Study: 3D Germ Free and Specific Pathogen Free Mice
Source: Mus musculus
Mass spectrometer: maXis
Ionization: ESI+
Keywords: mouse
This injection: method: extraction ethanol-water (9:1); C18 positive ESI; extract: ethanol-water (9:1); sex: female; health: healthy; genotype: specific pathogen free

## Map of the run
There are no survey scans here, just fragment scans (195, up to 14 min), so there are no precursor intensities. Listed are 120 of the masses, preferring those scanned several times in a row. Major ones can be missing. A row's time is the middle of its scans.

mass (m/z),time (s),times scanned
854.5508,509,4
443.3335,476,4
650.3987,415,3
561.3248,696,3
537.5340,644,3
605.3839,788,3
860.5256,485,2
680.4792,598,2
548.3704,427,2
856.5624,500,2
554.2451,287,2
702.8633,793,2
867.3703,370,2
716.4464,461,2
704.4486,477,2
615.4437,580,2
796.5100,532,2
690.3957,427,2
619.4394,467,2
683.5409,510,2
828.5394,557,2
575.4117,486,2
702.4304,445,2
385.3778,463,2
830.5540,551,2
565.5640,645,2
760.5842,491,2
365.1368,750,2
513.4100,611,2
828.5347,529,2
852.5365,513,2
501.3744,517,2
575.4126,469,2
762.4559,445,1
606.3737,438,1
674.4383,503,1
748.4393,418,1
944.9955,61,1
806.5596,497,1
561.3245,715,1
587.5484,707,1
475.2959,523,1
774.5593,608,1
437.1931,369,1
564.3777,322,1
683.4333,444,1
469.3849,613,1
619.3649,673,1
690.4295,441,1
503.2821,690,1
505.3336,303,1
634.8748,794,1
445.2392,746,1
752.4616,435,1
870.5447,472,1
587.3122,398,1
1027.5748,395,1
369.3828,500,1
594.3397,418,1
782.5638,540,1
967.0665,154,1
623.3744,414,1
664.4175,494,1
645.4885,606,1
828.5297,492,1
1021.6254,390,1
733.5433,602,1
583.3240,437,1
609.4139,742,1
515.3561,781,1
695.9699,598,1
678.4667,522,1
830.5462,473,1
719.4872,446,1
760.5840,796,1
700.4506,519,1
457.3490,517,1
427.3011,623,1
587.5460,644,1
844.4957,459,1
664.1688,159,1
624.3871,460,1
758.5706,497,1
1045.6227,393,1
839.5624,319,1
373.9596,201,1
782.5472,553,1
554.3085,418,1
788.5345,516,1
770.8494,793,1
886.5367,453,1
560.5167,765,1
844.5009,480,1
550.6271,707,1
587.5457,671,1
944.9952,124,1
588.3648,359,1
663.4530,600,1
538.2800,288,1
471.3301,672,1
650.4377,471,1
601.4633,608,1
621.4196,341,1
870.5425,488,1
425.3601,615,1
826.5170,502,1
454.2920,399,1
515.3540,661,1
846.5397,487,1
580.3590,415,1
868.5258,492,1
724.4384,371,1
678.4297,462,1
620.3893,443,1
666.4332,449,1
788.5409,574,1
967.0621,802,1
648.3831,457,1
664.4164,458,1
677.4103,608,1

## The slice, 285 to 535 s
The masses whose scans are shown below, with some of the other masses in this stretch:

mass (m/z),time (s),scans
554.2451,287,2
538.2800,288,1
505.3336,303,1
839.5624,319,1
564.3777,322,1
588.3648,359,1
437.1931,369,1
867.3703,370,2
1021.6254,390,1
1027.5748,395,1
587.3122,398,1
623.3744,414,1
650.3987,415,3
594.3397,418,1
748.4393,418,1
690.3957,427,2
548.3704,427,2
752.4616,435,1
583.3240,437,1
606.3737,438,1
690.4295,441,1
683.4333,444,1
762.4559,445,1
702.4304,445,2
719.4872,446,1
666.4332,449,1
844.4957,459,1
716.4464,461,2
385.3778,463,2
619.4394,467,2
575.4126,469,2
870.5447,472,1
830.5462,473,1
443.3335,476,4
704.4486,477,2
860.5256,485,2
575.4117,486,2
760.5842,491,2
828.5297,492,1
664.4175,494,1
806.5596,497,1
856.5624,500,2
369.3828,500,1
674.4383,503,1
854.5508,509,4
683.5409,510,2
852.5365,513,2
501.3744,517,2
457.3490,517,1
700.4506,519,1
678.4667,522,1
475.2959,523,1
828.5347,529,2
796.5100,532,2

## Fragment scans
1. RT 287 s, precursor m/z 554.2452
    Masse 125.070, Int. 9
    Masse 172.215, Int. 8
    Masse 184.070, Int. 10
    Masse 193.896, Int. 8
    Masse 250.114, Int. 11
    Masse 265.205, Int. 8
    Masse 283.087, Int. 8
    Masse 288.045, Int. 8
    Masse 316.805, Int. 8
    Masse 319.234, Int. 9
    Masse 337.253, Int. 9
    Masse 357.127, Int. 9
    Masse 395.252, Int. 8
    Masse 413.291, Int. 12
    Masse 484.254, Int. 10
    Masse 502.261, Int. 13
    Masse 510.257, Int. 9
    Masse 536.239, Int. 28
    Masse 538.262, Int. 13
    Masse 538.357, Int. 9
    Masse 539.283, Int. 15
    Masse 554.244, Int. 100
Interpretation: Neutral losses: CO2 to 510.257.

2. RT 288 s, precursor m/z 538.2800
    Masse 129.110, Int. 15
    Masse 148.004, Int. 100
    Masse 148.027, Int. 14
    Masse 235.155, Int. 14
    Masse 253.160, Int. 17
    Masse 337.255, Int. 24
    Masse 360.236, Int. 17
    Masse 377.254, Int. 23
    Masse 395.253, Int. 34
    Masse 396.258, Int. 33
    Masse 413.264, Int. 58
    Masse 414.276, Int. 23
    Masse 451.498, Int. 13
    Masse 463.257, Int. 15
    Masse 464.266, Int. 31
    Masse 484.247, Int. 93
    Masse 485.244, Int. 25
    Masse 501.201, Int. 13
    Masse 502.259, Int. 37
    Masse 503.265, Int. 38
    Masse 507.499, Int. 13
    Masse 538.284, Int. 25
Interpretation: [M+Na]+ of C26H45NO7S: Taurocholic acid, CC(CCC(=O)NCCS(=O)(=O)O)C1CCC2C3C(O)CC4CC(O)CCC4(C)C3CC(O)C12C, or an isomer much like it. Likely class: Steroids and steroid derivatives.
Peak formulas, by exact mass:
  538.284 C26H45NNaO7S+ precursor
  413.264 C24H38NaO4+
  396.258 C22H38NO3S+
  377.254 C19H37O7+
  235.155 C11H23O5+
  148.004 C2H7NNaO3S+
Possible structures for C26H45NO7S [M+Na]+ (probability):
  Taurocholic acid, CC(CCC(=O)NCCS(=O)(=O)O)C1CCC2C3C(O)CC4CC(O)CCC4(C)C3CC(O)C12C 45%
  CC(CCC(=O)NCCS(=O)(=O)O)C1CCC2C3CC(O)C4CC(O)CCC4(C)C3CC(O)C12C 6%
  CC(CCC(=O)NCCS(=O)(=O)O)C1C(O)CC2C3C(O)CC4CC(O)CCC4(C)C3CCC21C 6%
  CC(CCC(=O)NCCS(=O)(=O)O)C1CCC2C3(O)CCC4CC(O)CCC4(C)C3CC(O)C12C 6%
  CC(CCC(=O)NCCS(=O)(=O)O)C1CCC2C3C(O)CC4CC(O)CCC4(C)C3C(O)CC12C 5%
  none of these 32%

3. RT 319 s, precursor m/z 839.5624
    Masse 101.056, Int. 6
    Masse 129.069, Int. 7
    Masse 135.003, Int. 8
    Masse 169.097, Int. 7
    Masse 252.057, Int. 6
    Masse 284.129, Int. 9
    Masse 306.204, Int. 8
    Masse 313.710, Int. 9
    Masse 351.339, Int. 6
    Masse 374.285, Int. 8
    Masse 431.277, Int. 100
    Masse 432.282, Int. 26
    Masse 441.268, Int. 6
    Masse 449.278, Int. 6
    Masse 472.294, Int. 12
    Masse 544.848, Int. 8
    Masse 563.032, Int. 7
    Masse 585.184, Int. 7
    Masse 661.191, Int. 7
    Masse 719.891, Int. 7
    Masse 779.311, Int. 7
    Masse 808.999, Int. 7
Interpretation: Best ion formula, uncertain: C48H80NaO10+.
Peak formulas, by exact mass:
  441.268 C20H41O10+
  129.069 C10H9+

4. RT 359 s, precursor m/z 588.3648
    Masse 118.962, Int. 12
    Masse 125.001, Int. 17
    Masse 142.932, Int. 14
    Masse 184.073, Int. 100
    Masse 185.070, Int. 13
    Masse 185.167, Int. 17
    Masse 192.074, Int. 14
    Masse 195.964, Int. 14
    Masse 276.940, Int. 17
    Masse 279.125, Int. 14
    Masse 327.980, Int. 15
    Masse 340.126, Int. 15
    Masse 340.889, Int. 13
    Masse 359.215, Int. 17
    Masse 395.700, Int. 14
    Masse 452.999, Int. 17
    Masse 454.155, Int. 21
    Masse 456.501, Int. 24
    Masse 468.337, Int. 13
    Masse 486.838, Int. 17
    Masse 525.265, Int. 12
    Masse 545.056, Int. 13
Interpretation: Tentatively the lipid PC 22:3 (C30H54NO8P, [M+H]+). Much of the strong signal is not assigned to this ion.

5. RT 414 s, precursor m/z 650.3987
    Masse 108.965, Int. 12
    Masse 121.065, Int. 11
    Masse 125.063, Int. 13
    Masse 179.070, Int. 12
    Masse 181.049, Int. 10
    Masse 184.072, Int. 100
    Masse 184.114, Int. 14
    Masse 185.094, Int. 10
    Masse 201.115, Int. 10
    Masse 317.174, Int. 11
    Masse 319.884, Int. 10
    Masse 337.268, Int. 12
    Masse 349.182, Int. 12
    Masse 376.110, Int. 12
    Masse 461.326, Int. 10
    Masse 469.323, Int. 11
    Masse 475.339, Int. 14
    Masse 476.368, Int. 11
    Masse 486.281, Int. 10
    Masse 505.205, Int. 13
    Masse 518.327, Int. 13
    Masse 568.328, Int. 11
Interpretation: Best ion formula, uncertain: C32H61NO10P+. A better scan would help confirm this.
Peak formulas, by exact mass:
  568.328 C26H51NO10P+ (loss of C6H10)
  518.327 C26H49NO7P+
  486.281 C21H45NO9P+
  349.182 C23H25O3+
  185.094 C6H18O4P+
  181.049 C9H9O4+
  179.070 C10H11O3+
  121.065 C8H9O+

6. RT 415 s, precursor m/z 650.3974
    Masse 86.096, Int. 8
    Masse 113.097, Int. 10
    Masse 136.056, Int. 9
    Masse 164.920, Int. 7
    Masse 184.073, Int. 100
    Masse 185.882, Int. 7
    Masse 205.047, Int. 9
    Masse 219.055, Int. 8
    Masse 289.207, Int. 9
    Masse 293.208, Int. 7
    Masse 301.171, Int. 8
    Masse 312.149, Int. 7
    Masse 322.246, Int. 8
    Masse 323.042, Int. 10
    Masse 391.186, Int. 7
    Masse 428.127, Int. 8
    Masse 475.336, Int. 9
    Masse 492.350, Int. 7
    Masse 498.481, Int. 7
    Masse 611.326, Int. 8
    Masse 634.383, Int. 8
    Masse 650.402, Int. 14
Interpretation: Best ion formula, uncertain: C32H61NO10P+. A better scan would help confirm this.
Peak formulas, by exact mass:
  650.402 C32H61NO10P+ precursor
  475.336 C29H48O3P+
  391.186 C18H32O7P+
  205.047 C4H14O7P+
  86.096 C5H12N+

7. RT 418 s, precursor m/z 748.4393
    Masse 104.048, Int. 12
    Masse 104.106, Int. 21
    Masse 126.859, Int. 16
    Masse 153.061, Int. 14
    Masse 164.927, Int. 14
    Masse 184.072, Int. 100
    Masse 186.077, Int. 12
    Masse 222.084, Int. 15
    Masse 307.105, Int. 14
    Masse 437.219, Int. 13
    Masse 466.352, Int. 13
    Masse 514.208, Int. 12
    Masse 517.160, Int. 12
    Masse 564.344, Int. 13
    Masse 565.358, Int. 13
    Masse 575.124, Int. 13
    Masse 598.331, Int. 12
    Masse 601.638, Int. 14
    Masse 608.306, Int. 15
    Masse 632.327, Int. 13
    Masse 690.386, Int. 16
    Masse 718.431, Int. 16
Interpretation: Neutral losses: CH2O to 718.431. Low-mass fragments fit 104.106 C5H14NO+. Commonly read as 104.106 (choline), though other structures fit.

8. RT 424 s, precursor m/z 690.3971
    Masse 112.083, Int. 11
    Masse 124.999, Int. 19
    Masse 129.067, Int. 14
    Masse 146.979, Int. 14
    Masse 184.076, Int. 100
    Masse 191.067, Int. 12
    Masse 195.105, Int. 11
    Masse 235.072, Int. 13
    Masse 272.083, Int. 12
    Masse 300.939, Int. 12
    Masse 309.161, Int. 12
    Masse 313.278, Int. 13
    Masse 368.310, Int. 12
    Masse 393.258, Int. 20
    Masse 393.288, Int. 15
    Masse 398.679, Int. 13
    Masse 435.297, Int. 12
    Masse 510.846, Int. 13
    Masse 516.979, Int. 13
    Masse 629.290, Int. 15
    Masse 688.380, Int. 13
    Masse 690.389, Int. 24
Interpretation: Tentatively the lipid PC 26:4;O3 (C34H60NO11P, [M+H]+). A better scan would help confirm this.
Peak formulas, by exact mass:
  435.297 C22H43O8+
  393.288 C23H39NO4+•
  393.258 C23H38O3P+
  313.278 C22H35N+•
  309.161 C17H26O3P+
  235.072 C9H16O5P+
  195.105 C14H13N+•
  146.979 C3HNO6+•

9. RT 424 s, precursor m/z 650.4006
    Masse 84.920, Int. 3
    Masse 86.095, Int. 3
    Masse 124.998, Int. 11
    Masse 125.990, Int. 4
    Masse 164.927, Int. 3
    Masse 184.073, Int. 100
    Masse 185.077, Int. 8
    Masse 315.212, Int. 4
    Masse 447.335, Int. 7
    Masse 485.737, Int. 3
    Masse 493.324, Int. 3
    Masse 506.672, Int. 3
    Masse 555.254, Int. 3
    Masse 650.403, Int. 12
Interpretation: Probably PC 24:2;O2, C32H60NO10P, as [M+H]+.
Peak formulas, by exact mass:
  650.403 C32H61NO10P+ precursor
  315.212 C24H27+

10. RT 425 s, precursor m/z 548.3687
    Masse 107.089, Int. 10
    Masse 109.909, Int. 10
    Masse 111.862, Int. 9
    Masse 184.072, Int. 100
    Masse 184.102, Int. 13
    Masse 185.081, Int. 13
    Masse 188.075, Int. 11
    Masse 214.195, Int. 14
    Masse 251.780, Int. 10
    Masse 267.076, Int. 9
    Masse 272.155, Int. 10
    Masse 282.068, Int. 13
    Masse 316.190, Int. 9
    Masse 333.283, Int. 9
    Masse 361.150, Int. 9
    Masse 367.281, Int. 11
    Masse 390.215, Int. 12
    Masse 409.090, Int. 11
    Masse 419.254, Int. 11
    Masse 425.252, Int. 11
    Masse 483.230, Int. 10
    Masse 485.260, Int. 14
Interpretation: Tentatively the lipid LPC 20:2 (C28H54NO7P, [M+H]+).
Peak formulas, by exact mass:
  419.254 C21H40O6P+
  316.190 C12H31NO6P+
  185.081 C9H13O4+

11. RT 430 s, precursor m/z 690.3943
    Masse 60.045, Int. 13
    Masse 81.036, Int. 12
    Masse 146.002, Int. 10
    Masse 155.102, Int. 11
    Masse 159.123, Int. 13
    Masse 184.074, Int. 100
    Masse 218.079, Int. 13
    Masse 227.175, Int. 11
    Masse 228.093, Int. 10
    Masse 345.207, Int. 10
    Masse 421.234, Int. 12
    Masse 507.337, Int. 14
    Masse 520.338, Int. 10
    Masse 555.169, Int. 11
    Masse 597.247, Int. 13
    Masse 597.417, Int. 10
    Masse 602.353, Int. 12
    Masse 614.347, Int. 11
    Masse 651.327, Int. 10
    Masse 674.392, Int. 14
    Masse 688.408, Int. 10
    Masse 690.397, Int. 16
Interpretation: Tentatively the lipid PC 26:4;O3 (C34H60NO11P, [M+H]+). A better scan would help confirm this.
Peak formulas, by exact mass:
  690.397 C34H61NO11P+ precursor
  614.347 C31H53NO9P+ (loss of C3H8O2)
  520.338 C26H51NO7P+
  421.234 C20H38O7P+
  345.207 C21H29O4+
  218.079 C5H17NO6P+
  60.045 C2H6NO+

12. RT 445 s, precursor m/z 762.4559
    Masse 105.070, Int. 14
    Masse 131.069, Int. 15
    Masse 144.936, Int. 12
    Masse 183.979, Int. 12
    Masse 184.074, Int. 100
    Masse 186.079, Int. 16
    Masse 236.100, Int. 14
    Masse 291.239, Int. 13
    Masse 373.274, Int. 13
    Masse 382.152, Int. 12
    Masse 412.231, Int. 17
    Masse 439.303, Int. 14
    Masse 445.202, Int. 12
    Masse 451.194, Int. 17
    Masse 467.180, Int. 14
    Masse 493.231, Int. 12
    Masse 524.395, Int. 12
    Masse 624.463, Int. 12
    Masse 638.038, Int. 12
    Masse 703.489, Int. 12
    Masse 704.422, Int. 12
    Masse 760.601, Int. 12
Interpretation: Low-mass fragments fit 105.070 C8H9+.

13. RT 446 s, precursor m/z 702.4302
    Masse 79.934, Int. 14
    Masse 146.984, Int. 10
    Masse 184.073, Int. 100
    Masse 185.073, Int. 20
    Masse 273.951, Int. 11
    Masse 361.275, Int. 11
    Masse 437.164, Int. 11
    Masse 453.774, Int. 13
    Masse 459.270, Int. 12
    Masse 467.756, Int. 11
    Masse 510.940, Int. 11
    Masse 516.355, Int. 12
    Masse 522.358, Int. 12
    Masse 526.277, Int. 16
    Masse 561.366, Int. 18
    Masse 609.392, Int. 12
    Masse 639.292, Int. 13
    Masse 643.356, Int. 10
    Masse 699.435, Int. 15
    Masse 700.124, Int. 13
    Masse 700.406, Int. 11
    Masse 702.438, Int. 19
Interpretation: Neutral losses: C3H9N to 643.356.

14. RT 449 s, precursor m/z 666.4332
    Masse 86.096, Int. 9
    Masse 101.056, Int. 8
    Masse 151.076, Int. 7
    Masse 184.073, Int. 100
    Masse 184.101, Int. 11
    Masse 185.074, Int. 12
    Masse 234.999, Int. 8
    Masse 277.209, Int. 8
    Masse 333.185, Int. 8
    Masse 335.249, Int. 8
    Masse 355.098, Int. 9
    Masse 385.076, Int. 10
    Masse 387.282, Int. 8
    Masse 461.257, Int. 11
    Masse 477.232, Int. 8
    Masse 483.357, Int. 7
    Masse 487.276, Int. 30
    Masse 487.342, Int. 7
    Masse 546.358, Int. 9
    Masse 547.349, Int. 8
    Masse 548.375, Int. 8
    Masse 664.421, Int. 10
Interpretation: Best ion formula, uncertain: C33H65NO10P+. Likely class: Glycerophospholipids.
Peak formulas, by exact mass:
  546.358 C28H53NO7P+
  483.357 C28H52O4P+
  333.185 C23H25O2+
  234.999 C7H8O7P+
  151.076 C9H11O2+
  86.096 C5H12N+

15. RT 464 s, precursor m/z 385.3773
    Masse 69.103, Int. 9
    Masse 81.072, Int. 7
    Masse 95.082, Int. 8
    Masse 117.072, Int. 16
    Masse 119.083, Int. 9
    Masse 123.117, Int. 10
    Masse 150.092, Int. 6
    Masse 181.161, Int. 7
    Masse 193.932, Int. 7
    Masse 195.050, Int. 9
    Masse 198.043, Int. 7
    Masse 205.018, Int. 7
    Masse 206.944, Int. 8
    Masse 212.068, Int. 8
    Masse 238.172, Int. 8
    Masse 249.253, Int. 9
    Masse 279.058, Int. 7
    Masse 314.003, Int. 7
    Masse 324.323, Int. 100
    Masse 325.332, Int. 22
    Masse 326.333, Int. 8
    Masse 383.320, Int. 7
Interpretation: Best ion formula, uncertain: C23H49N2O2+. A better scan would help confirm this.

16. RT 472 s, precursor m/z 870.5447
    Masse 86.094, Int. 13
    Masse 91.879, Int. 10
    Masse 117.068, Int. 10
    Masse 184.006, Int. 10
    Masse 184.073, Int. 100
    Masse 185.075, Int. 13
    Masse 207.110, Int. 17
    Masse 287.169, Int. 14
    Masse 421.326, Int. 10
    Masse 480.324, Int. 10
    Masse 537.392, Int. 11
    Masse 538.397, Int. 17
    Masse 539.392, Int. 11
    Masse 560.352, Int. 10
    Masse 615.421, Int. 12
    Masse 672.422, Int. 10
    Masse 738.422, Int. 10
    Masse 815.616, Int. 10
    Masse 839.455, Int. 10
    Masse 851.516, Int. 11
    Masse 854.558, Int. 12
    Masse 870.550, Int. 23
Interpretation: Likely formula C46H80NO12P ([M+H]+, ion C46H81NO12P+). A better scan would help confirm this.
Peak formulas, by exact mass:
  870.550 C46H81NO12P+ precursor
  672.422 C35H63NO9P+
  615.421 C30H64O10P+
  560.352 C32H51NO5P+
  539.392 C31H55O7+
  538.397 C27H56NO9+
  480.324 C27H47NO4P+
Possible structures for C46H80NO12P [M+H]+ (probability):
  CCC=CCC(C=CC1C2CC(OO2)C1CC=CCCCC(=O)OC(COC(=O)CCCCCCCC=CCCCCCCCC)COP(=O)([O-])OCC[N+](C)(C)C)OO 4%
  CCC=CCC=CCC=CCCCCCCCC(=O)OCC(COP(=O)([O-])OCC[N+](C)(C)C)OC(=O)CCCC=CCC1C(O)CC(O)OC1C=CC(O)CCCCC 3%
  none of these 93%

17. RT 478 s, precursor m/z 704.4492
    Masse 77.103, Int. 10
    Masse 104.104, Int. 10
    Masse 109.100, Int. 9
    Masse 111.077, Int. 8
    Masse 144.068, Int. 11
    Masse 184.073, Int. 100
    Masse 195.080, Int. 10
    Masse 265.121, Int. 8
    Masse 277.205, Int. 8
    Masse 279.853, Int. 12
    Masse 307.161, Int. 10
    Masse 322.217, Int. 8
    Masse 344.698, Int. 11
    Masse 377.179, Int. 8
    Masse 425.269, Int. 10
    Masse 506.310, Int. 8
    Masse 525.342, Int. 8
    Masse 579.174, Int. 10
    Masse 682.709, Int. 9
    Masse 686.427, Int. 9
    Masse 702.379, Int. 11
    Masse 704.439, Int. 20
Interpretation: Best ion formula, uncertain: C36H67NO10P+. Likely class: Glycerophospholipids.
Peak formulas, by exact mass:
  506.310 C21H49NO10P+
  322.217 C22H28NO+
  195.080 C14H11O+

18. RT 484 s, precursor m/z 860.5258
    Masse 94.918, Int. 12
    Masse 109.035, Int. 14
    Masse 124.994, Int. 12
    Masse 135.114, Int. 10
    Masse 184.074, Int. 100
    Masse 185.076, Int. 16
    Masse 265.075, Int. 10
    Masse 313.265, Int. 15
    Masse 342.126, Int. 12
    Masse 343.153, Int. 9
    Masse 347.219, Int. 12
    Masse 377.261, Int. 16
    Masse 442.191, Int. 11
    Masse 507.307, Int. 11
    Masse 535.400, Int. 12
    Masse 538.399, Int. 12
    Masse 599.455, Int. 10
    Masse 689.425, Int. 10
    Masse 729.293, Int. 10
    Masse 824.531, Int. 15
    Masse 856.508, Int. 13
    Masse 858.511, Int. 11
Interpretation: Best ion formula, uncertain: C44H79NO13P+.
Peak formulas, by exact mass:
  689.425 C32H66O13P+
  535.400 C32H55O6+
  507.307 C25H48O8P+

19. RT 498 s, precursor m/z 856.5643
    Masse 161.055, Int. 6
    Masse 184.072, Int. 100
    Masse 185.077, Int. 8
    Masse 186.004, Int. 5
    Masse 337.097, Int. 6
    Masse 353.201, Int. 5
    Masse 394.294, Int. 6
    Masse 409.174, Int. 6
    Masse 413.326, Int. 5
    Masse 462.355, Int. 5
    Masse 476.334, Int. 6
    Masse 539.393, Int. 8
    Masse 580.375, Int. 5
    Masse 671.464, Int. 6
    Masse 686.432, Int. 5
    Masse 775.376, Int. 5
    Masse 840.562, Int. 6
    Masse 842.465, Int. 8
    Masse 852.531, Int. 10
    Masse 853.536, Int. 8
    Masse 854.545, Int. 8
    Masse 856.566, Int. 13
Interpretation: Best ion formula, uncertain: C46H83NO11P+. A better scan would help confirm this.
Peak formulas, by exact mass:
  856.566 C46H83NO11P+ precursor
  671.464 C37H68O8P+
  580.375 C32H55NO6P+
  539.393 C31H55O7+
  413.326 C24H45O5+
  394.294 C23H40NO4+
  337.097 C20H18O3P+
  186.004 C6H4NO6+

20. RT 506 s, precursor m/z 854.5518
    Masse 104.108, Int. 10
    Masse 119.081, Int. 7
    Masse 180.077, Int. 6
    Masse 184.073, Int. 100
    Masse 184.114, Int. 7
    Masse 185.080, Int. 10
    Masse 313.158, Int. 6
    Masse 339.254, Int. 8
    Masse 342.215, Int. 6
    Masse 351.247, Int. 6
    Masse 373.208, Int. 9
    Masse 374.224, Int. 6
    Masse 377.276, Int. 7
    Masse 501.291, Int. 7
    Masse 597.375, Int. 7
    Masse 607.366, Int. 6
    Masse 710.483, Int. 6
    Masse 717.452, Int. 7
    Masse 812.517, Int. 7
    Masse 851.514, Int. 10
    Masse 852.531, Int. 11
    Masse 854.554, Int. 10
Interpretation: Likely formula C46H80NO11P ([M+H]+, ion C46H81NO11P+). Likely class: Glycerophospholipids.
Peak formulas, by exact mass:
  854.554 C46H81NO11P+ precursor
  597.375 C29H58O10P+
  339.254 C20H35O4+
  185.080 C9H13O4+
  104.108 C5H14NO+

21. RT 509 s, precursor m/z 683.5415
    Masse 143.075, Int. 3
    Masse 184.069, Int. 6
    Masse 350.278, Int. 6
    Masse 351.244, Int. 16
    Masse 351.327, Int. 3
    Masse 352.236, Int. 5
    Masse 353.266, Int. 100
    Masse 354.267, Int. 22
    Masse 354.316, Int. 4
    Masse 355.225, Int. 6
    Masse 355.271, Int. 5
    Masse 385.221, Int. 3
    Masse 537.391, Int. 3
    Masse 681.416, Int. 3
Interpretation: Ion formula C38H76NaO8+; adduct and structure open. A better scan would help confirm this.
Peak formulas, by exact mass:
  353.266 C19H38NaO4+

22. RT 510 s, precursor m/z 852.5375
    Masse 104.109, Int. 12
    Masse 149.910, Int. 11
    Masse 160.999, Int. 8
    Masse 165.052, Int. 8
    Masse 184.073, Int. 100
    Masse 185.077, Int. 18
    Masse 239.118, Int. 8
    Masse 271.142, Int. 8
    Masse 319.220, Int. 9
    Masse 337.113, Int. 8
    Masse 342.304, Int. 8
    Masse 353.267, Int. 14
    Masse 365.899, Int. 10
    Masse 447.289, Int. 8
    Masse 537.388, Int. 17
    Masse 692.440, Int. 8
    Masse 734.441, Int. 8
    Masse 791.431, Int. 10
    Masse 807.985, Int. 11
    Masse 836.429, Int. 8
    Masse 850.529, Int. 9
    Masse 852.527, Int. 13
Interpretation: Best ion formula, uncertain: C46H79NO11P+. Likely class: Glycerophospholipids.
Peak formulas, by exact mass:
  734.441 C40H65NO9P+
  353.267 C21H37O4+
  160.999 C5H6O4P+

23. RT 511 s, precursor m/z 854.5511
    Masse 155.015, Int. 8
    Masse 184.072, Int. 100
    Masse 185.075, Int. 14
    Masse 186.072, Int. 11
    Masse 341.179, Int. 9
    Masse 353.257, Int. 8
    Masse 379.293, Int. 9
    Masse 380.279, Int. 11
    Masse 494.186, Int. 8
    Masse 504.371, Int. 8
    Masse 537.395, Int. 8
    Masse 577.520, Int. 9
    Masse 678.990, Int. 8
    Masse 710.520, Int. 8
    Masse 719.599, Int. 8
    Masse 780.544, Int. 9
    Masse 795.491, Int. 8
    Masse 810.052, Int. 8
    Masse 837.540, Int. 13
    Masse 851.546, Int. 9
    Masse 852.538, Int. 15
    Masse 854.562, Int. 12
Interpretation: Best ion formula, uncertain: C46H81NO11P+.
Peak formulas, by exact mass:
  854.562 C46H81NO11P+ precursor
  577.520 C37H69O4+
  537.395 C35H53O4+
  504.371 C30H50NO5+
  380.279 C22H38NO4+
Possible structures for C46H80NO11P [M+H]+ (probability):
  PC(18:4(6Z,9Z,12Z,15Z)/PGF1alpha), CCC=CCC=CCC=CCC=CCCCCC(=O)OCC(COP(=O)([O-])OCC[N+](C)(C)C)OC(=O)CCCCCCC1C(O)CC(O)C1C=CC(O)CCCCC 15%
  CCCCCC=CCC=CCCCCCCCC(=O)OCC(COP(=O)([O-])OCC[N+](C)(C)C)OC(=O)CCCC=CCC1C(=O)CC(O)C1C=CC(O)CCCCC 8%
  CCCCCC=CCC=CCC=CCCCCC(=O)OCC(COP(=O)([O-])OCC[N+](C)(C)C)OC(=O)CCCCCCC1C(O)CC(=O)C1C=CC(O)CCCCC 6%
  CCC=CCC(O)C=CC1C2CC(OO2)C1CC=CCCCC(=O)OC(COC(=O)CCCCCCCC=CCCCCCCCC)COP(=O)([O-])OCC[N+](C)(C)C 4%
  none of these 67%

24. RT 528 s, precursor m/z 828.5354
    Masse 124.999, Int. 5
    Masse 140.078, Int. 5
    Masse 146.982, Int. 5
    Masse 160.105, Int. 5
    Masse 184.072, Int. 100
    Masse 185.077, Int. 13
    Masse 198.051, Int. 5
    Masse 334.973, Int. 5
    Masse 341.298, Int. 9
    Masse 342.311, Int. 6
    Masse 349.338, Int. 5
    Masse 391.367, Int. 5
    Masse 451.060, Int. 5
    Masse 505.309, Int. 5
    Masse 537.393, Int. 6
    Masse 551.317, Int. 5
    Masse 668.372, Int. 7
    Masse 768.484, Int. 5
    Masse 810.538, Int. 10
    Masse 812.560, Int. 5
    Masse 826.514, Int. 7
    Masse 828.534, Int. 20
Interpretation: Likely formula C44H78NO11P ([M+H]+, ion C44H79NO11P+). Likely class: Glycerophospholipids.
Peak formulas, by exact mass:
  828.534 C44H79NO11P+ precursor
  768.484 C41H71NO10P+ (loss of C3H8O)
  537.393 C28H58O7P+
  505.309 C29H46O5P+
  198.051 C5H13NO5P+

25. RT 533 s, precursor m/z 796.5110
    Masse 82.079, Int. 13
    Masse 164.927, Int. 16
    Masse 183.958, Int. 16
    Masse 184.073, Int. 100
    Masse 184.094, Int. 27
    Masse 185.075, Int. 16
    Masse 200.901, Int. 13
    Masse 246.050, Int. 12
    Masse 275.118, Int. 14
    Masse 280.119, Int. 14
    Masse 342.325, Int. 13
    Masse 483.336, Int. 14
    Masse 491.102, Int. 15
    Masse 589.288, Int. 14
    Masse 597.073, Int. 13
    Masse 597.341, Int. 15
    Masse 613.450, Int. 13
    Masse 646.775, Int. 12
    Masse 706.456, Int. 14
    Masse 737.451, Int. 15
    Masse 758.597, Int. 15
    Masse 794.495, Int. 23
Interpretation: Best ion formula, uncertain: C43H75NO10P+.

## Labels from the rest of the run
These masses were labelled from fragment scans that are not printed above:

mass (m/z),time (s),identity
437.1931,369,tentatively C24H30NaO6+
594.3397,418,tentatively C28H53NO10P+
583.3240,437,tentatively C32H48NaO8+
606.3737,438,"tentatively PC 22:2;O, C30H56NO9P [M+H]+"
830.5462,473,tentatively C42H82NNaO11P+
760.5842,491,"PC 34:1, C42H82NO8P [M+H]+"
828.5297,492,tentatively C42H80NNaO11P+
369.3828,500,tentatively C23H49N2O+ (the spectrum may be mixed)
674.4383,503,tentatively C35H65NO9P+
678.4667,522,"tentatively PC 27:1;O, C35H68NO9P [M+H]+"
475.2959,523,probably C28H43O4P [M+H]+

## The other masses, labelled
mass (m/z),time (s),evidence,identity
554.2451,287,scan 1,unknown
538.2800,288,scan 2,"Taurocholic acid or an isomer, C26H45NO7S [M+Na]+"
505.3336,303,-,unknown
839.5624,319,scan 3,tentatively C48H80NaO10+
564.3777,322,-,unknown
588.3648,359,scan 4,"tentatively PC 22:3, C30H54NO8P [M+H]+ (the spectrum may be mixed)"
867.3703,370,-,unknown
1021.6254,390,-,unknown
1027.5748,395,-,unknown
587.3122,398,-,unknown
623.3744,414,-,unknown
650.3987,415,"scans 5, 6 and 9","likely PC 24:2;O2, C32H60NO10P [M+H]+"
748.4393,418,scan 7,unknown
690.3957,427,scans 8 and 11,"tentatively PC 26:4;O3, C34H60NO11P [M+H]+"
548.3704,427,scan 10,"tentatively LPC 20:2, C28H54NO7P [M+H]+"
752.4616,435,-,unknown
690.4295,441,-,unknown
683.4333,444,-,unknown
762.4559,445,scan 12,unknown
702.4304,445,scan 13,unknown
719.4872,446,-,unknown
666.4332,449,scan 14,tentatively C33H65NO10P+
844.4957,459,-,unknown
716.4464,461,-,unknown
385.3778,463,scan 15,tentatively C23H49N2O2+
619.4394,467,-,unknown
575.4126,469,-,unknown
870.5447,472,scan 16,probably C46H80NO12P [M+H]+
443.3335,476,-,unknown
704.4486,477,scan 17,tentatively C36H67NO10P+
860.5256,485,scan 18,tentatively C44H79NO13P+
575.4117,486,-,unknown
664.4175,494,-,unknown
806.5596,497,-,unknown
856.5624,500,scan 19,tentatively C46H83NO11P+
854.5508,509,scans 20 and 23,probably C46H80NO11P [M+H]+
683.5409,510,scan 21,probably C38H76NaO8+
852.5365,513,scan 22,tentatively C46H79NO11P+
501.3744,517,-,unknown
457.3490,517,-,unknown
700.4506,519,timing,probably [M+Na]+ of the molecule that gives 678.4667 (tentatively PC 27:1;O)
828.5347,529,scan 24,probably C44H78NO11P [M+H]+
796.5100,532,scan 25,tentatively C43H75NO10P+

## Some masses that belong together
- At 522 s, 2 masses probably come from one molecule, tentatively PC 27:1;O (C35H68NO9P): 678.4667 [M+H]+ and 700.4506 [M+Na]+.